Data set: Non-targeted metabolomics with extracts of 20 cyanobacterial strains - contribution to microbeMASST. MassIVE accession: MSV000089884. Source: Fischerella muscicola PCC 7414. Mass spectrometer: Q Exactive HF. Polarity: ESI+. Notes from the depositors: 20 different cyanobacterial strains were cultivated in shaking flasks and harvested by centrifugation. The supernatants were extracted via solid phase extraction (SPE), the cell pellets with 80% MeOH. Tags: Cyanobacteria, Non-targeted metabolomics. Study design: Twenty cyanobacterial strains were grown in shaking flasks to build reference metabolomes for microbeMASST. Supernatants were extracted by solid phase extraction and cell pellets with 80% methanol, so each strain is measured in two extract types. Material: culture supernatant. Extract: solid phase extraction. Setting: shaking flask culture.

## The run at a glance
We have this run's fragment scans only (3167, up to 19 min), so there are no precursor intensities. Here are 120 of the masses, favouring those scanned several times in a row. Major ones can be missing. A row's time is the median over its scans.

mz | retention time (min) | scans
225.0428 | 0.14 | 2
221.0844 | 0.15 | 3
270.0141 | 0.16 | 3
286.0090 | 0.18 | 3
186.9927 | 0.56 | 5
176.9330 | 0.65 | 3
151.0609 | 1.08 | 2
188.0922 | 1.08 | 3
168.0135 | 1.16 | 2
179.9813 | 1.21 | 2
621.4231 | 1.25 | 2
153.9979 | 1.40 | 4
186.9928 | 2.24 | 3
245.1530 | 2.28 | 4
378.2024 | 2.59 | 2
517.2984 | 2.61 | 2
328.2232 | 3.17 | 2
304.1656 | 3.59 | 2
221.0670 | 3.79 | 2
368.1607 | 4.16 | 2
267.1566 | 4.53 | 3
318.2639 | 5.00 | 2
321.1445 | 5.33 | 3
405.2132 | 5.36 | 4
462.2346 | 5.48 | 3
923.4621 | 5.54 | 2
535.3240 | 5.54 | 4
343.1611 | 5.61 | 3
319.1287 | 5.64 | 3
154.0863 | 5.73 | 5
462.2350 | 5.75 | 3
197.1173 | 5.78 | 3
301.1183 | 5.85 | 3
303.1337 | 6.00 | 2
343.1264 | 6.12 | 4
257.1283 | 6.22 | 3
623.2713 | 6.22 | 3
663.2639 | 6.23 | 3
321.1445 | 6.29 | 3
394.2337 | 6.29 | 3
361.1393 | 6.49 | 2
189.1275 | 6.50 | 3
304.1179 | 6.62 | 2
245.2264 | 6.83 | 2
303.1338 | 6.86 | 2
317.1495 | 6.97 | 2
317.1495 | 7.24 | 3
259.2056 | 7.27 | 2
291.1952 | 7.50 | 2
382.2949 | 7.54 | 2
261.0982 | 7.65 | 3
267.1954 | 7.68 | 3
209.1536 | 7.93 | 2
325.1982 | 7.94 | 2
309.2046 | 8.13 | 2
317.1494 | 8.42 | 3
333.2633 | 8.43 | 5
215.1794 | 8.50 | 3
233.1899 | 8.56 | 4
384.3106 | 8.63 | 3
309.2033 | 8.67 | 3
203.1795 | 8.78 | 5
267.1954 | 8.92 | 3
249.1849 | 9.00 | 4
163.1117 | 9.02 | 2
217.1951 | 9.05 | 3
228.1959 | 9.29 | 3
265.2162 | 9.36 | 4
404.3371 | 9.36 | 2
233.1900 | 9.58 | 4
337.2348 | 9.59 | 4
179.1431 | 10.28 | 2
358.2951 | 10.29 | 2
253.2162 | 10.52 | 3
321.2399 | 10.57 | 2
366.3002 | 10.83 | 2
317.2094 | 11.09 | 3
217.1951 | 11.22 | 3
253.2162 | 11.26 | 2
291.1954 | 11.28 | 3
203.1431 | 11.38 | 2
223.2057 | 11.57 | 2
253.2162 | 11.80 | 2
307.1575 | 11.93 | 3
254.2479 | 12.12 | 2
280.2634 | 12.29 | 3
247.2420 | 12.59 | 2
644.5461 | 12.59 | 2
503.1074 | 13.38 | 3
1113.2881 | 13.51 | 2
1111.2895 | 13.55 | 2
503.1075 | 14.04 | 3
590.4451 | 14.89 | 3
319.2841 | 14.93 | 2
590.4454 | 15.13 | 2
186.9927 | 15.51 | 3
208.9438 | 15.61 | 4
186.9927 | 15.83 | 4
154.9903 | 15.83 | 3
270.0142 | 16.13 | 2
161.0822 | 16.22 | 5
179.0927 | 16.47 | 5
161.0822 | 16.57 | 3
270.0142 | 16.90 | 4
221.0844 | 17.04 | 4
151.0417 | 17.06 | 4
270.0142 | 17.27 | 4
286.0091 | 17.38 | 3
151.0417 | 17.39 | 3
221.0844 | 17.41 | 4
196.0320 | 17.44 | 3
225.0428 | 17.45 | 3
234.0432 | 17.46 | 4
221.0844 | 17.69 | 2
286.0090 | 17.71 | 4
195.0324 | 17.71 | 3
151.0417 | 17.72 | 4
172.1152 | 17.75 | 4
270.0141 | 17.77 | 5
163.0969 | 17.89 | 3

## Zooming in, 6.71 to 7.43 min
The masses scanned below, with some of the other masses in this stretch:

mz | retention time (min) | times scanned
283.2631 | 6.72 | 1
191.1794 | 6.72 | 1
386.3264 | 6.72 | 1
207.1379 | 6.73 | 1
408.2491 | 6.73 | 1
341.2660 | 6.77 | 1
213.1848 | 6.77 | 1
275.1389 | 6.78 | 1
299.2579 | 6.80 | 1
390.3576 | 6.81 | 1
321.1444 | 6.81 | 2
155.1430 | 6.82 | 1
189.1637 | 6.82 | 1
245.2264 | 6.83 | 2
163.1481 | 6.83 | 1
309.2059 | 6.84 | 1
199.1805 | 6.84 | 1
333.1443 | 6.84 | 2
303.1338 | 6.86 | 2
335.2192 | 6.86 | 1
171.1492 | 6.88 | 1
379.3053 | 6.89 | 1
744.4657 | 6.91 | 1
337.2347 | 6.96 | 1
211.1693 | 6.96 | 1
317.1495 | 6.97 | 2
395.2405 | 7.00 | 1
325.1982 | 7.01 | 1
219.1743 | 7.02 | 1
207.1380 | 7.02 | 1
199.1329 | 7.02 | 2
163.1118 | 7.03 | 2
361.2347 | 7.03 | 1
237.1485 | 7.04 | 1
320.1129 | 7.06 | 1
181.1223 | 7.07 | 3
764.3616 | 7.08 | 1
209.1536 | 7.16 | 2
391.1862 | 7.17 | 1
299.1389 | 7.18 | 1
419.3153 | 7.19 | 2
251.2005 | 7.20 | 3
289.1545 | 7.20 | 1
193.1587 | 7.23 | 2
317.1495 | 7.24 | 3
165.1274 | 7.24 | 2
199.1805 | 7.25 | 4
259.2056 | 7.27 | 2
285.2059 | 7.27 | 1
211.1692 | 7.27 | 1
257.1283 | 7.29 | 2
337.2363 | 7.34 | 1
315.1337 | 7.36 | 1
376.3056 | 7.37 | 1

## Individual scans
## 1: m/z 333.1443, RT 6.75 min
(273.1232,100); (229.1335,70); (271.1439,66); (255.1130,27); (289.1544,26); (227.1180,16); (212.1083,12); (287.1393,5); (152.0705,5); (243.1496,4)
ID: C17H21N2O5+; most likely C17H20N2O5 as [M+H]+. No structure assigned.
Candidates for C17H20N2O5 [M+H]+, with the chance of each: CCC1=C(C)C(=O)NC1=Cc1[nH]c(C(=O)O)c(CCC(=O)O)c1C 0.15; not listed 0.85
Annotated peaks: 287.1393 C16H19N2O3+ loss of CH2O2; 273.1232 C15H17N2O3+ loss of C2H4O2; 271.1439 C16H19N2O2+ loss of CH2O3; 255.1130 C15H15N2O2+ loss of C2H6O3; 243.1496 C15H19N2O+ loss of C2H2O4; 229.1335 C14H17N2O+; 227.1180 C14H15N2O+; 212.1083 C14H14NO+; 152.0705 C8H10NO2+

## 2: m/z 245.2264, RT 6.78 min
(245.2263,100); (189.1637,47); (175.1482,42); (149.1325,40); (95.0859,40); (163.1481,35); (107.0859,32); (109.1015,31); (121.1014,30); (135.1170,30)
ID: Ion formula C18H29+; adduct and structure open.
Annotated peaks: 245.2263 C18H29+ (precursor); 189.1637 C14H21+ loss of C4H8; 175.1482 C13H19+ loss of C5H10; 163.1481 C12H19+ loss of C6H10; 149.1325 C11H17+ loss of C7H12; 135.1170 C10H15+; 121.1014 C9H13+; 109.1015 C8H13+; 107.0859 C8H11+; 95.0859 C7H11+

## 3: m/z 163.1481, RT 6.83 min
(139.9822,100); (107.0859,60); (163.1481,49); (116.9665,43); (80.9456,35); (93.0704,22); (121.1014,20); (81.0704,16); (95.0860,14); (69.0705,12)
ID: Ion formula C12H19+; adduct and structure open.

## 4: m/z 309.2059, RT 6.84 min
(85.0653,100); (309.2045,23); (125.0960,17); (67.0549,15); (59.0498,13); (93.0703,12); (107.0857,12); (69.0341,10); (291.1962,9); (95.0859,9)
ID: Ion formula C18H29O4+; adduct and structure open.
Annotated peaks: 309.2045 C18H29O4+ (precursor); 291.1962 C18H27O3+ loss of H2O; 125.0960 C8H13O+; 107.0857 C8H11+; 95.0859 C7H11+; 93.0703 C7H9+; 85.0653 C5H9O+; 69.0341 C4H5O+; 67.0549 C5H7+; 59.0498 C3H7O+

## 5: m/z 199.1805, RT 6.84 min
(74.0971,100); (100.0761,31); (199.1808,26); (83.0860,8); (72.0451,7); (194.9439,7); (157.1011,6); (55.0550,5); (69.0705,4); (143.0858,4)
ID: C11H23N2O+; most likely C11H22N2O as [M+H]+. No structure assigned. Likely class: Organic carbonic acids and derivatives.
Candidates for C11H22N2O [M+H]+, with the chance of each: 3-cyclohexyl-1,1-diethylurea, CCN(CC)C(=O)NC1CCCCC1 0.20; not listed 0.80
Annotated peaks: 199.1808 C11H23N2O+ (precursor); 100.0761 C5H10NO+ loss of C6H13N; 83.0860 C6H11+; 74.0971 C4H12N+; 72.0451 C3H6NO+; 69.0705 C5H9+; 55.0550 C4H7+

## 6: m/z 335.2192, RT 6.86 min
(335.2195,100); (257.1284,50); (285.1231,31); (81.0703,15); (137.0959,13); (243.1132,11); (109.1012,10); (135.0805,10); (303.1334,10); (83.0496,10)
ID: Ion formula probably C18H32NaO4+. This ion alone may not settle the call.
Annotated peaks: 335.2195 C18H32NaO4+ (precursor); 137.0959 C9H13O+; 135.0805 C9H11O+; 109.1012 C8H13+; 83.0496 C5H7O+; 81.0703 C6H9+

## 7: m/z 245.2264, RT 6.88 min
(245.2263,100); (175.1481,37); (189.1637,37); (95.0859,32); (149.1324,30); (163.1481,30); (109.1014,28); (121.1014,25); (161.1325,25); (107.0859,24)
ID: Ion formula C18H29+; adduct and structure open.
Annotated peaks: 245.2263 C18H29+ (precursor); 189.1637 C14H21+ loss of C4H8; 175.1481 C13H19+ loss of C5H10; 163.1481 C12H19+ loss of C6H10; 161.1325 C12H17+ loss of C6H12; 149.1324 C11H17+ loss of C7H12; 121.1014 C9H13+; 109.1014 C8H13+; 107.0859 C8H11+; 95.0859 C7H11+

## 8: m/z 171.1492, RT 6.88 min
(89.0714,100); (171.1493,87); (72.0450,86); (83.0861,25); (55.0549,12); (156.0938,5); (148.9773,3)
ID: C9H19N2O+; most likely C9H18N2O as [M+H]+. No structure assigned.
Candidates for C9H18N2O [M+H]+, with the chance of each: 3-Cyclohexyl-1,1-dimethylurea, CN(C)C(=O)NC1CCCCC1 0.28; not listed 0.72
Annotated peaks: 171.1493 C9H19N2O+ (precursor); 89.0714 C3H9N2O+ loss of C6H10; 83.0861 C6H11+ loss of C3H8N2O; 72.0450 C3H6NO+ loss of C6H13N; 55.0549 C4H7+

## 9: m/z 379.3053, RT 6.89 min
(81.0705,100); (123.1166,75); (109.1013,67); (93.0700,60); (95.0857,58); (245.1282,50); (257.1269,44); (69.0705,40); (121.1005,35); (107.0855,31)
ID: Ion formula probably C20H43O6+. The call may need more than this one scan.
Candidates for C20H42O6 [M+H]+, with the chance of each: 2-[2-[2-[2-(2-decoxyethoxy)ethoxy]ethoxy]ethoxy]ethanol, CCCCCCCCCCOCCOCCOCCOCCOCCO 0.27; not listed 0.73
Annotated peaks: 123.1166 C9H15+; 109.1013 C8H13+; 107.0855 C8H11+; 95.0857 C7H11+; 93.0700 C7H9+; 81.0705 C6H9+; 69.0705 C5H9+

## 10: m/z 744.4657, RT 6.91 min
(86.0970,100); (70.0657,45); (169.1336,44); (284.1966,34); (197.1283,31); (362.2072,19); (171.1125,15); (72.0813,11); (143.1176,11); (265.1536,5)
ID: By mass alone: 169.1336 C9H17N2O+, 86.0970 C5H12N+, 72.0813 C4H10N+, 70.0657 C4H8N+. Formula: undetermined. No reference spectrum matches.

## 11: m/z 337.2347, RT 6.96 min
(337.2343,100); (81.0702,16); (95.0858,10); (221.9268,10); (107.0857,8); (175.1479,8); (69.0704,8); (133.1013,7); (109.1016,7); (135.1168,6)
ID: Ion formula C18H34NaO4+; adduct and structure open. This ion alone may not settle the call.
Annotated peaks: 337.2343 C18H34NaO4+ (precursor); 175.1479 C13H19+; 135.1168 C10H15+; 133.1013 C10H13+; 109.1016 C8H13+; 107.0857 C8H11+; 95.0858 C7H11+; 81.0702 C6H9+; 69.0704 C5H9+

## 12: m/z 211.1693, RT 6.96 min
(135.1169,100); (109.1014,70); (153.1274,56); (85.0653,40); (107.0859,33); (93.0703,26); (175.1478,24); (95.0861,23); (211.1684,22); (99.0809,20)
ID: C13H23O2+; most likely C13H22O2 as [M+H]+. No structure assigned.
Annotated peaks: 211.1684 C13H23O2+ (precursor); 175.1478 C13H19+ loss of 2 H2O; 153.1274 C10H17O+ loss of C3H6O; 135.1169 C10H15+ loss of C3H8O2; 109.1014 C8H13+; 107.0859 C8H11+; 99.0809 C6H11O+; 95.0861 C7H11+; 93.0703 C7H9+; 85.0653 C5H9O+

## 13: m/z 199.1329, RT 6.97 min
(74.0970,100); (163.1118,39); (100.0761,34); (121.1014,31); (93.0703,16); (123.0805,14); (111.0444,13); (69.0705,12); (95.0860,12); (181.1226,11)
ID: C11H19O3+; most likely C11H18O3 as [M+H]+. No structure assigned.
Annotated peaks: 181.1226 C11H17O2+ loss of H2O; 163.1118 C11H15O+ loss of 2 H2O; 123.0805 C8H11O+ loss of C3H8O2; 121.1014 C9H13+ loss of C2H6O3; 111.0444 C6H7O2+ loss of C5H12O; 95.0860 C7H11+; 93.0703 C7H9+; 69.0705 C5H9+

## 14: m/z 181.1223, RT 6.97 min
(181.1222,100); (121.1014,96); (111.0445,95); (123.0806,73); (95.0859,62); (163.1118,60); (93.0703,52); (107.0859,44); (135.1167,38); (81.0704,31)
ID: Ion formula C11H17O2+; adduct and structure open.
Annotated peaks: 181.1222 C11H17O2+ (precursor); 163.1118 C11H15O+ loss of H2O; 135.1167 C10H15+ loss of CH2O2; 123.0806 C8H11O+ loss of C3H6O; 121.1014 C9H13+ loss of C2H4O2; 111.0445 C6H7O2+ loss of C5H10; 107.0859 C8H11+ loss of C3H6O2; 95.0859 C7H11+ loss of C4H6O2; 93.0703 C7H9+ loss of C4H8O2; 81.0704 C6H9+

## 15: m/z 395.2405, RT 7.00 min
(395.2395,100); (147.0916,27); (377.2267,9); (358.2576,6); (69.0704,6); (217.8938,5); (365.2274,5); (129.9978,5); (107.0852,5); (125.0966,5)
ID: By mass alone: 125.0966 C8H13O+, 69.0704 C5H9+. Formula: undetermined. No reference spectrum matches.

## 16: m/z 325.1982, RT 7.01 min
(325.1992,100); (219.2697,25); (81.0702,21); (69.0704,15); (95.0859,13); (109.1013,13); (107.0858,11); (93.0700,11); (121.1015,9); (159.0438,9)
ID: By mass alone: 121.1015 C9H13+, 109.1013 C8H13+, 107.0858 C8H11+, 95.0859 C7H11+, 93.0700 C7H9+, 81.0702 C6H9+, 69.0704 C5H9+. Formula: undetermined. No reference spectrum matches.

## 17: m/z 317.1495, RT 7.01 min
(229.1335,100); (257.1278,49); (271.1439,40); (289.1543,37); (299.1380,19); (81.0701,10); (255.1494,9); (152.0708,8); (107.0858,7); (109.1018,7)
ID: Ion formula C17H21N2O4+; adduct and structure open.
Annotated peaks: 271.1439 C16H19N2O2+ loss of CH2O2; 255.1494 C16H19N2O+ loss of CH2O3; 229.1335 C14H17N2O+ loss of C3H4O3; 152.0708 C8H10NO2+; 109.1018 C8H13+; 107.0858 C8H11+; 81.0701 C6H9+

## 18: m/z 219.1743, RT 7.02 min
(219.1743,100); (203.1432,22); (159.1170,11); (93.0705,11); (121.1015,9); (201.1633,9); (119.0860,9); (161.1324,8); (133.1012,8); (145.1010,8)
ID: Ion formula C15H23O+; adduct and structure open.
Annotated peaks: 219.1743 C15H23O+ (precursor); 203.1432 C14H19O+ loss of CH4; 161.1324 C12H17+ loss of C3H6O; 159.1170 C12H15+ loss of C3H8O; 145.1010 C11H13+ loss of C4H10O; 133.1012 C10H13+ loss of C5H10O; 121.1015 C9H13+ loss of C6H10O; 119.0860 C9H11+; 93.0705 C7H9+

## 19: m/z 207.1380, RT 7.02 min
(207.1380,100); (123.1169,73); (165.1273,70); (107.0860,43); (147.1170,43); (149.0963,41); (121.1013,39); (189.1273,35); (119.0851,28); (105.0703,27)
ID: Ion formula C13H19O2+; adduct and structure open.
Candidates for C13H18O2 [M+H]+, with the chance of each: 4-Oxo-b-ionone, CC(=O)C=CC1=C(C)C(=O)CCC1(C)C 0.11; 3,5,5-trimethyl-4-[(E)-3-oxobut-1-enyl]cyclohex-2-en-1-one, CC(=O)C=CC1C(C)=CC(=O)CC1(C)C 0.06; not listed 0.83
Annotated peaks: 207.1380 C13H19O2+ (precursor); 189.1273 C13H17O+ loss of H2O; 165.1273 C11H17O+ loss of C2H2O; 149.0963 C10H13O+ loss of C3H6O; 147.1170 C11H15+ loss of C2H4O2; 123.1169 C9H15+ loss of C4H4O2; 121.1013 C9H13+ loss of C4H6O2; 119.0851 C9H11+ loss of C4H8O2; 107.0860 C8H11+; 105.0703 C8H9+

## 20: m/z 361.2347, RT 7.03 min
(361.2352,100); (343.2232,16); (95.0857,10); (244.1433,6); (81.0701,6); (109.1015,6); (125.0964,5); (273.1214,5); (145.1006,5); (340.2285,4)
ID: By mass alone: 125.0964 C8H13O+, 109.1015 C8H13+, 95.0857 C7H11+, 81.0701 C6H9+. Formula: undetermined. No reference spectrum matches.

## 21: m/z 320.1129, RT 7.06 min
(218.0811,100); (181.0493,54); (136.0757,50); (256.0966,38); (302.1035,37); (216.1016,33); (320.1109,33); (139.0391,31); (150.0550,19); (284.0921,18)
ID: C16H18NO6+; most likely C16H17NO6 as [M+H]+. No structure assigned.
Annotated peaks: 320.1109 C16H18NO6+ (precursor); 302.1035 C16H16NO5+ loss of H2O; 284.0921 C16H14NO4+ loss of 2 H2O; 256.0966 C15H14NO3+ loss of CH2O2 + H2O; 218.0811 C12H12NO3+; 216.1016 C13H14NO2+; 181.0493 C9H9O4+; 150.0550 C8H8NO2+; 139.0391 C7H7O3+; 136.0757 C8H10NO+

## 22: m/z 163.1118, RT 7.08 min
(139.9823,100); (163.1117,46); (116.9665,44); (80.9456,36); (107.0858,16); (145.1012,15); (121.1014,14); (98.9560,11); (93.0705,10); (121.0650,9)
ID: Ion formula probably C11H15O+. Some main peaks are unassigned, so the spectrum may be mixed.

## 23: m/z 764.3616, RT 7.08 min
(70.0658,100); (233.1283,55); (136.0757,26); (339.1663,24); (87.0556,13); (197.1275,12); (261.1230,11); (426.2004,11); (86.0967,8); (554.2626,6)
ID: C38H50N7O10+; most likely C38H49N7O10 as [M+H]+. No structure assigned.
Annotated peaks: 554.2626 C28H36N5O7+; 426.2004 C18H28N5O7+; 261.1230 C12H15N5O2+•; 233.1283 C13H17N2O2+; 197.1275 C8H15N5O+•; 136.0757 C8H10NO+; 87.0556 C3H7N2O+; 86.0967 C5H12N+; 70.0658 C4H8N+

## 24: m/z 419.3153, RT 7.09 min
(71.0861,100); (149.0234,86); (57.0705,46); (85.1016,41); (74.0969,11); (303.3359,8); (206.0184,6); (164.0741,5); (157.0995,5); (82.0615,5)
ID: By mass alone: 149.0234 C8H5O3+, 85.1016 C6H13+, 74.0969 C4H12N+, 71.0861 C5H11+, 57.0705 C4H9+. Formula: undetermined. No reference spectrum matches.

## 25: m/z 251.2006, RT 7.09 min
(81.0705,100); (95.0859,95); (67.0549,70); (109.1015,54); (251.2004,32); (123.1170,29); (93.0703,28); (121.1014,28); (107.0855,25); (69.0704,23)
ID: Ion formula C16H27O2+; adduct and structure open. Likely class: Fatty Acyls.
Annotated peaks: 251.2004 C16H27O2+ (precursor); 123.1170 C9H15+; 121.1014 C9H13+; 109.1015 C8H13+; 107.0855 C8H11+; 95.0859 C7H11+; 93.0703 C7H9+; 81.0705 C6H9+; 69.0704 C5H9+; 67.0549 C5H7+

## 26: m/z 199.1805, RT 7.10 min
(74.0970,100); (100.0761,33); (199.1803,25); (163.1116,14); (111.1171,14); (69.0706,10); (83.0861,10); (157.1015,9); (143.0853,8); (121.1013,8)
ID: C11H23N2O+; most likely C11H22N2O as [M+H]+. No structure assigned.
Candidates for C11H22N2O [M+H]+, with the chance of each: 3-cyclohexyl-1,1-diethylurea, CCN(CC)C(=O)NC1CCCCC1 0.20; not listed 0.80
Annotated peaks: 199.1803 C11H23N2O+ (precursor); 121.1013 C9H13+; 111.1171 C8H15+ loss of C3H8N2O; 100.0761 C5H10NO+ loss of C6H13N; 83.0861 C6H11+; 74.0970 C4H12N+; 69.0706 C5H9+

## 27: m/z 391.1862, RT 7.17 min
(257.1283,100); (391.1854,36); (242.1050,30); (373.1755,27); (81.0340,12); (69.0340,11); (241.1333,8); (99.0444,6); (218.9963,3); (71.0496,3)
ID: C20H27N2O6+; most likely C20H26N2O6 as [M+H]+. No structure assigned.
Annotated peaks: 391.1854 C20H27N2O6+ (precursor); 257.1283 C15H17N2O2+; 242.1050 C14H14N2O2+•; 241.1333 C15H17N2O+; 99.0444 C5H7O2+; 81.0340 C5H5O+; 69.0340 C4H5O+

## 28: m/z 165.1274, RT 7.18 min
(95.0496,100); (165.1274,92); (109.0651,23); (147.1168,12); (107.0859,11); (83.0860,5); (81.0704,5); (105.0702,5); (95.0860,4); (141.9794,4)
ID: Level 3: related to the [M+H]+ ion of Cashmeran, CC1C(C)(C)C2=C(C(=O)CCC2)C1(C)C, with -C3H6 (-42.0470 Da). That gives C11H16O ([M+H]+). The link is tentative.
Annotated peaks: 165.1274 C11H17O+ (precursor); 147.1168 C11H15+ loss of H2O; 109.0651 C7H9O+ loss of C4H8; 107.0859 C8H11+ loss of C3H6O; 105.0702 C8H9+ loss of C3H8O; 95.0860 C7H11+ loss of C4H6O; 95.0496 C6H7O+ loss of C5H10; 83.0860 C6H11+ loss of C5H6O; 81.0704 C6H9+ loss of C5H8O

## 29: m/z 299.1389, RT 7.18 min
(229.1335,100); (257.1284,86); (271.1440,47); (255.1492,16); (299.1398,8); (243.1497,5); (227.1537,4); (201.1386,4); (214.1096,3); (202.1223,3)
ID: Ion formula C17H19N2O3+; adduct and structure open.
Annotated peaks: 299.1398 C17H19N2O3+ (precursor); 271.1440 C16H19N2O2+ loss of CO; 257.1284 C15H17N2O2+ loss of C2H2O; 255.1492 C16H19N2O+ loss of CO2; 243.1497 C15H19N2O+ loss of C2O2; 229.1335 C14H17N2O+ loss of C3H2O2; 201.1386 C13H17N2+ loss of C4H2O3

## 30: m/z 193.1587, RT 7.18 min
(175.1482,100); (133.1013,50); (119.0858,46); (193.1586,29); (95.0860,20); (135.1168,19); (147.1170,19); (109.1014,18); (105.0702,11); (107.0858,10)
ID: Ion formula C13H21O+; adduct and structure open.
Annotated peaks: 193.1586 C13H21O+ (precursor); 175.1482 C13H19+ loss of H2O; 147.1170 C11H15+ loss of C2H6O; 135.1168 C10H15+ loss of C3H6O; 133.1013 C10H13+ loss of C3H8O; 119.0858 C9H11+ loss of C4H10O; 109.1014 C8H13+ loss of C5H8O; 107.0858 C8H11+ loss of C5H10O; 105.0702 C8H9+ loss of C5H12O; 95.0860 C7H11+ loss of C6H10O

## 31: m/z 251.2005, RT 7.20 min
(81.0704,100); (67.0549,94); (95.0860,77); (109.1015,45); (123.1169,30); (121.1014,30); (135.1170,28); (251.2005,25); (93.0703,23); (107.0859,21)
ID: Ion formula C16H27O2+; adduct and structure open.
Annotated peaks: 251.2005 C16H27O2+ (precursor); 135.1170 C10H15+; 123.1169 C9H15+; 121.1014 C9H13+; 109.1015 C8H13+; 107.0859 C8H11+; 95.0860 C7H11+; 93.0703 C7H9+; 81.0704 C6H9+; 67.0549 C5H7+

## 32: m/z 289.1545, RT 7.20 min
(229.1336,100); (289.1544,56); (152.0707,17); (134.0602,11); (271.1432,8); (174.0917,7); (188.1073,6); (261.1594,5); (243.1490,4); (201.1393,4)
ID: Ion formula C16H21N2O3+; adduct and structure open.
Annotated peaks: 289.1544 C16H21N2O3+ (precursor); 243.1490 C15H19N2O+ loss of CH2O2; 229.1336 C14H17N2O+ loss of C2H4O2; 201.1393 C13H17N2+ loss of C3H4O3; 188.1073 C12H14NO+; 174.0917 C11H12NO+; 152.0707 C8H10NO2+; 134.0602 C8H8NO+

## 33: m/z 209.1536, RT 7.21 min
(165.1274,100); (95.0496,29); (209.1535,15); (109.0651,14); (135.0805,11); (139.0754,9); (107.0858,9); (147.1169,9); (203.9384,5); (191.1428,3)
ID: Ion formula C13H21O2+; adduct and structure open.
Annotated peaks: 209.1535 C13H21O2+ (precursor); 165.1274 C11H17O+ loss of C2H4O; 147.1169 C11H15+ loss of C2H6O2; 139.0754 C8H11O2+ loss of C5H10; 135.0805 C9H11O+ loss of C4H10O; 109.0651 C7H9O+; 107.0858 C8H11+; 95.0496 C6H7O+

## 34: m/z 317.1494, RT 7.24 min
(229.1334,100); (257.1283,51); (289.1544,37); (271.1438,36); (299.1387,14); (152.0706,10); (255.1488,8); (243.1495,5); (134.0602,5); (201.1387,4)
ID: C17H21N2O4+; most likely C17H20N2O4 as [M+H]+. No structure assigned.
Candidates for C17H20N2O4 [M+H]+, with the chance of each: CCC1=C(C)C(=O)NC1=Cc1[nH]c(C=O)c(CCC(=O)O)c1C (in silico) 0.11; CCC1=C(C)C(=Cc2[nH]c(C=O)c(CCC(=O)O)c2C)NC1=O (in silico) 0.05; not listed 0.84
Annotated peaks: 257.1283 C15H17N2O2+ loss of C2H4O2; 243.1495 C15H19N2O+ loss of C2H2O3; 229.1334 C14H17N2O+ loss of C3H4O3; 201.1387 C13H17N2+; 152.0706 C8H10NO2+; 134.0602 C8H8NO+

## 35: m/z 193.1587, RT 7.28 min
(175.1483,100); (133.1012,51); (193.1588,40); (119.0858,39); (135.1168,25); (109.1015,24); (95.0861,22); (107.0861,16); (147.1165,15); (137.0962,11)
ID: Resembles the [M+H-2H2O]+ spectrum of 12-Hydroxy lauric acid (O=C(O)CCCCCCCCCCCO, m/z 181.1587); the precursor differs by +C. That gives C13H21O+. Treat the relationship as a lead only.
Annotated peaks: 193.1588 C13H21O+ (precursor); 175.1483 C13H19+ loss of H2O; 147.1165 C11H15+ loss of C2H6O; 137.0962 C9H13O+ loss of C4H8; 135.1168 C10H15+ loss of C3H6O; 133.1012 C10H13+ loss of C3H8O; 119.0858 C9H11+ loss of C4H10O; 109.1015 C8H13+ loss of C5H8O; 107.0861 C8H11+ loss of C5H10O; 95.0861 C7H11+ loss of C6H10O

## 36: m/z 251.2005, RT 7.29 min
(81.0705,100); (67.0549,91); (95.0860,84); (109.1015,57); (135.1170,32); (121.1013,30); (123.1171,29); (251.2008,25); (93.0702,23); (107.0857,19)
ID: Ion formula C16H27O2+; adduct and structure open. Likely class: Fatty Acyls.
Annotated peaks: 251.2008 C16H27O2+ (precursor); 135.1170 C10H15+; 123.1171 C9H15+; 121.1013 C9H13+; 109.1015 C8H13+; 107.0857 C8H11+; 95.0860 C7H11+; 93.0702 C7H9+; 81.0705 C6H9+; 67.0549 C5H7+

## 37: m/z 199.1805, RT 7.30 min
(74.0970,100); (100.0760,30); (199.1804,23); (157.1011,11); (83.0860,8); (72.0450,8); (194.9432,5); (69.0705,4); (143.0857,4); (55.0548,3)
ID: C11H23N2O+; most likely C11H22N2O as [M+H]+. No structure assigned. Likely class: Organic carbonic acids and derivatives.
Candidates for C11H22N2O [M+H]+, with the chance of each: 3-cyclohexyl-1,1-diethylurea, CCN(CC)C(=O)NC1CCCCC1 0.20; not listed 0.80
Annotated peaks: 199.1804 C11H23N2O+ (precursor); 100.0760 C5H10NO+ loss of C6H13N; 83.0860 C6H11+; 74.0970 C4H12N+; 72.0450 C3H6NO+

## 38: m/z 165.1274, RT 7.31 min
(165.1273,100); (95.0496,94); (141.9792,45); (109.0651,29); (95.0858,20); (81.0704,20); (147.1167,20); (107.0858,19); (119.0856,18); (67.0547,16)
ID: Ion formula C11H17O+; adduct and structure open.
Annotated peaks: 165.1273 C11H17O+ (precursor); 147.1167 C11H15+ loss of H2O; 119.0856 C9H11+ loss of C2H6O; 109.0651 C7H9O+ loss of C4H8; 107.0858 C8H11+ loss of C3H6O; 95.0858 C7H11+ loss of C4H6O; 95.0496 C6H7O+ loss of C5H10; 81.0704 C6H9+ loss of C5H8O; 67.0547 C5H7+ loss of C6H10O

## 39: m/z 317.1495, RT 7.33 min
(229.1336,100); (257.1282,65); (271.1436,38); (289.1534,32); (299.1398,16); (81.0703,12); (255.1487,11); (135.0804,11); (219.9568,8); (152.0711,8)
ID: C17H21N2O4+; most likely C17H20N2O4 as [M+H]+. No structure assigned.
Candidates for C17H20N2O4 [M+H]+, with the chance of each: CCC1=C(C)C(=O)NC1=Cc1[nH]c(C=O)c(CCC(=O)O)c1C (in silico) 0.11; CCC1=C(C)C(=Cc2[nH]c(C=O)c(CCC(=O)O)c2C)NC1=O (in silico) 0.05; not listed 0.84
Annotated peaks: 299.1398 C17H19N2O3+ loss of H2O; 257.1282 C15H17N2O2+ loss of C2H4O2; 229.1336 C14H17N2O+ loss of C3H4O3; 152.0711 C8H10NO2+; 135.0804 C9H11O+; 81.0703 C6H9+

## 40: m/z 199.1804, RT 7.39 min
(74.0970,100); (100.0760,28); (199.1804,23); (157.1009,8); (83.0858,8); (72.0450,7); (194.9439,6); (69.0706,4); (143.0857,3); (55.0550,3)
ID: C11H23N2O+; most likely C11H22N2O as [M+H]+. No structure assigned. Likely class: Organic carbonic acids and derivatives.
Candidates for C11H22N2O [M+H]+, with the chance of each: 3-cyclohexyl-1,1-diethylurea, CCN(CC)C(=O)NC1CCCCC1 0.20; not listed 0.80
Annotated peaks: 199.1804 C11H23N2O+ (precursor); 100.0760 C5H10NO+ loss of C6H13N; 83.0858 C6H11+; 74.0970 C4H12N+; 72.0450 C3H6NO+

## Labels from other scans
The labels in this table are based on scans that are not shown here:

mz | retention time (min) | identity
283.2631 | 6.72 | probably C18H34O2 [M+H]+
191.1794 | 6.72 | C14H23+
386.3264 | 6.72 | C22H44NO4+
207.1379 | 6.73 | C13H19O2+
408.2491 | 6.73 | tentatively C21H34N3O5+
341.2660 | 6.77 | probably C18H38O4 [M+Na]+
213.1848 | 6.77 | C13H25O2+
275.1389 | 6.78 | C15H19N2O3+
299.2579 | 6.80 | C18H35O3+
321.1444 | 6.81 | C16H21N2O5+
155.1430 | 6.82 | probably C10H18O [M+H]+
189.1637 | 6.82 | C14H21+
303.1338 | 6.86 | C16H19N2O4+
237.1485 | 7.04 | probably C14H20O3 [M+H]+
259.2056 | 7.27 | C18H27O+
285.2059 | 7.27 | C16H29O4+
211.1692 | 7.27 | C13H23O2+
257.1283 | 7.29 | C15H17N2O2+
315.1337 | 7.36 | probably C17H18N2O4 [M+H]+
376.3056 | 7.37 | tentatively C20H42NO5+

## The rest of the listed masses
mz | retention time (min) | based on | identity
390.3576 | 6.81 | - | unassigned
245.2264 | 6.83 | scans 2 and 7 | C18H29+
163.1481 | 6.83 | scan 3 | probably C12H19+
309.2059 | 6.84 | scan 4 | C18H29O4+
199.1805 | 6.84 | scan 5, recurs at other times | probably C11H22N2O [M+H]+ (perhaps background, or a peak's tail)
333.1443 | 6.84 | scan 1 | probably C17H20N2O5 [M+H]+
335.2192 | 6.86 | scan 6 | tentatively C18H32NaO4+
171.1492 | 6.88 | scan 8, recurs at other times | probably C9H18N2O [M+H]+ (perhaps background, or a peak's tail)
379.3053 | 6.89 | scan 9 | tentatively C20H43O6+
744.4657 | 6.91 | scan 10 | unassigned
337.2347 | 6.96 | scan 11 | probably C18H34NaO4+
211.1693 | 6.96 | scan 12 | probably C13H22O2 [M+H]+
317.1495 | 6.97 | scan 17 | C17H21N2O4+
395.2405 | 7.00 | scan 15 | unassigned
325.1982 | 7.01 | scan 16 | unassigned
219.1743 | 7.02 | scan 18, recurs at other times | C15H23O+ (perhaps background, or a peak's tail)
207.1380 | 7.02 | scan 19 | C13H19O2+
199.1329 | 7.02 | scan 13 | probably C11H18O3 [M+H]+
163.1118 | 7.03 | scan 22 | tentatively C11H15O+ (the spectrum may be mixed)
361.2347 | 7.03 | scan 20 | unassigned
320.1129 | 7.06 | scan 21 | probably C16H17NO6 [M+H]+
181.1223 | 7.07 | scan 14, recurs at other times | C11H17O2+ (perhaps background, or a peak's tail)
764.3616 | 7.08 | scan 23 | probably C38H49N7O10 [M+H]+
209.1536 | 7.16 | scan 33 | C13H21O2+
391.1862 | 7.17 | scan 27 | probably C20H26N2O6 [M+H]+
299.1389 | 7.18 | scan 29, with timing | probably [M+H-H2O]+ of the molecule that gives 317.1495 (C17H20N2O4)
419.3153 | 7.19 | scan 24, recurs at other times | unassigned (perhaps background, or a peak's tail)
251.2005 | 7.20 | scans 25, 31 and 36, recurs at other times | C16H27O2+ (perhaps background, or a peak's tail)
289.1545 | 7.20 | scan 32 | C16H21N2O3+
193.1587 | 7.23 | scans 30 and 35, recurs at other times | C13H21O+ (perhaps background, or a peak's tail)
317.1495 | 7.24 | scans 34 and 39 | probably C17H20N2O4 [M+H]+
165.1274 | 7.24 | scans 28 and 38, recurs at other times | probably C11H16O [M+H]+ (perhaps background, or a peak's tail)
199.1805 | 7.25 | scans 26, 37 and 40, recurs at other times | probably C11H22N2O [M+H]+ (perhaps background, or a peak's tail)
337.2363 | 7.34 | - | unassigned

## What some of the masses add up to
- At 7.24 min, 2 masses probably come from one molecule, C17H20N2O4: 317.1495 [M+H]+ and 299.1389 [M+H-H2O]+.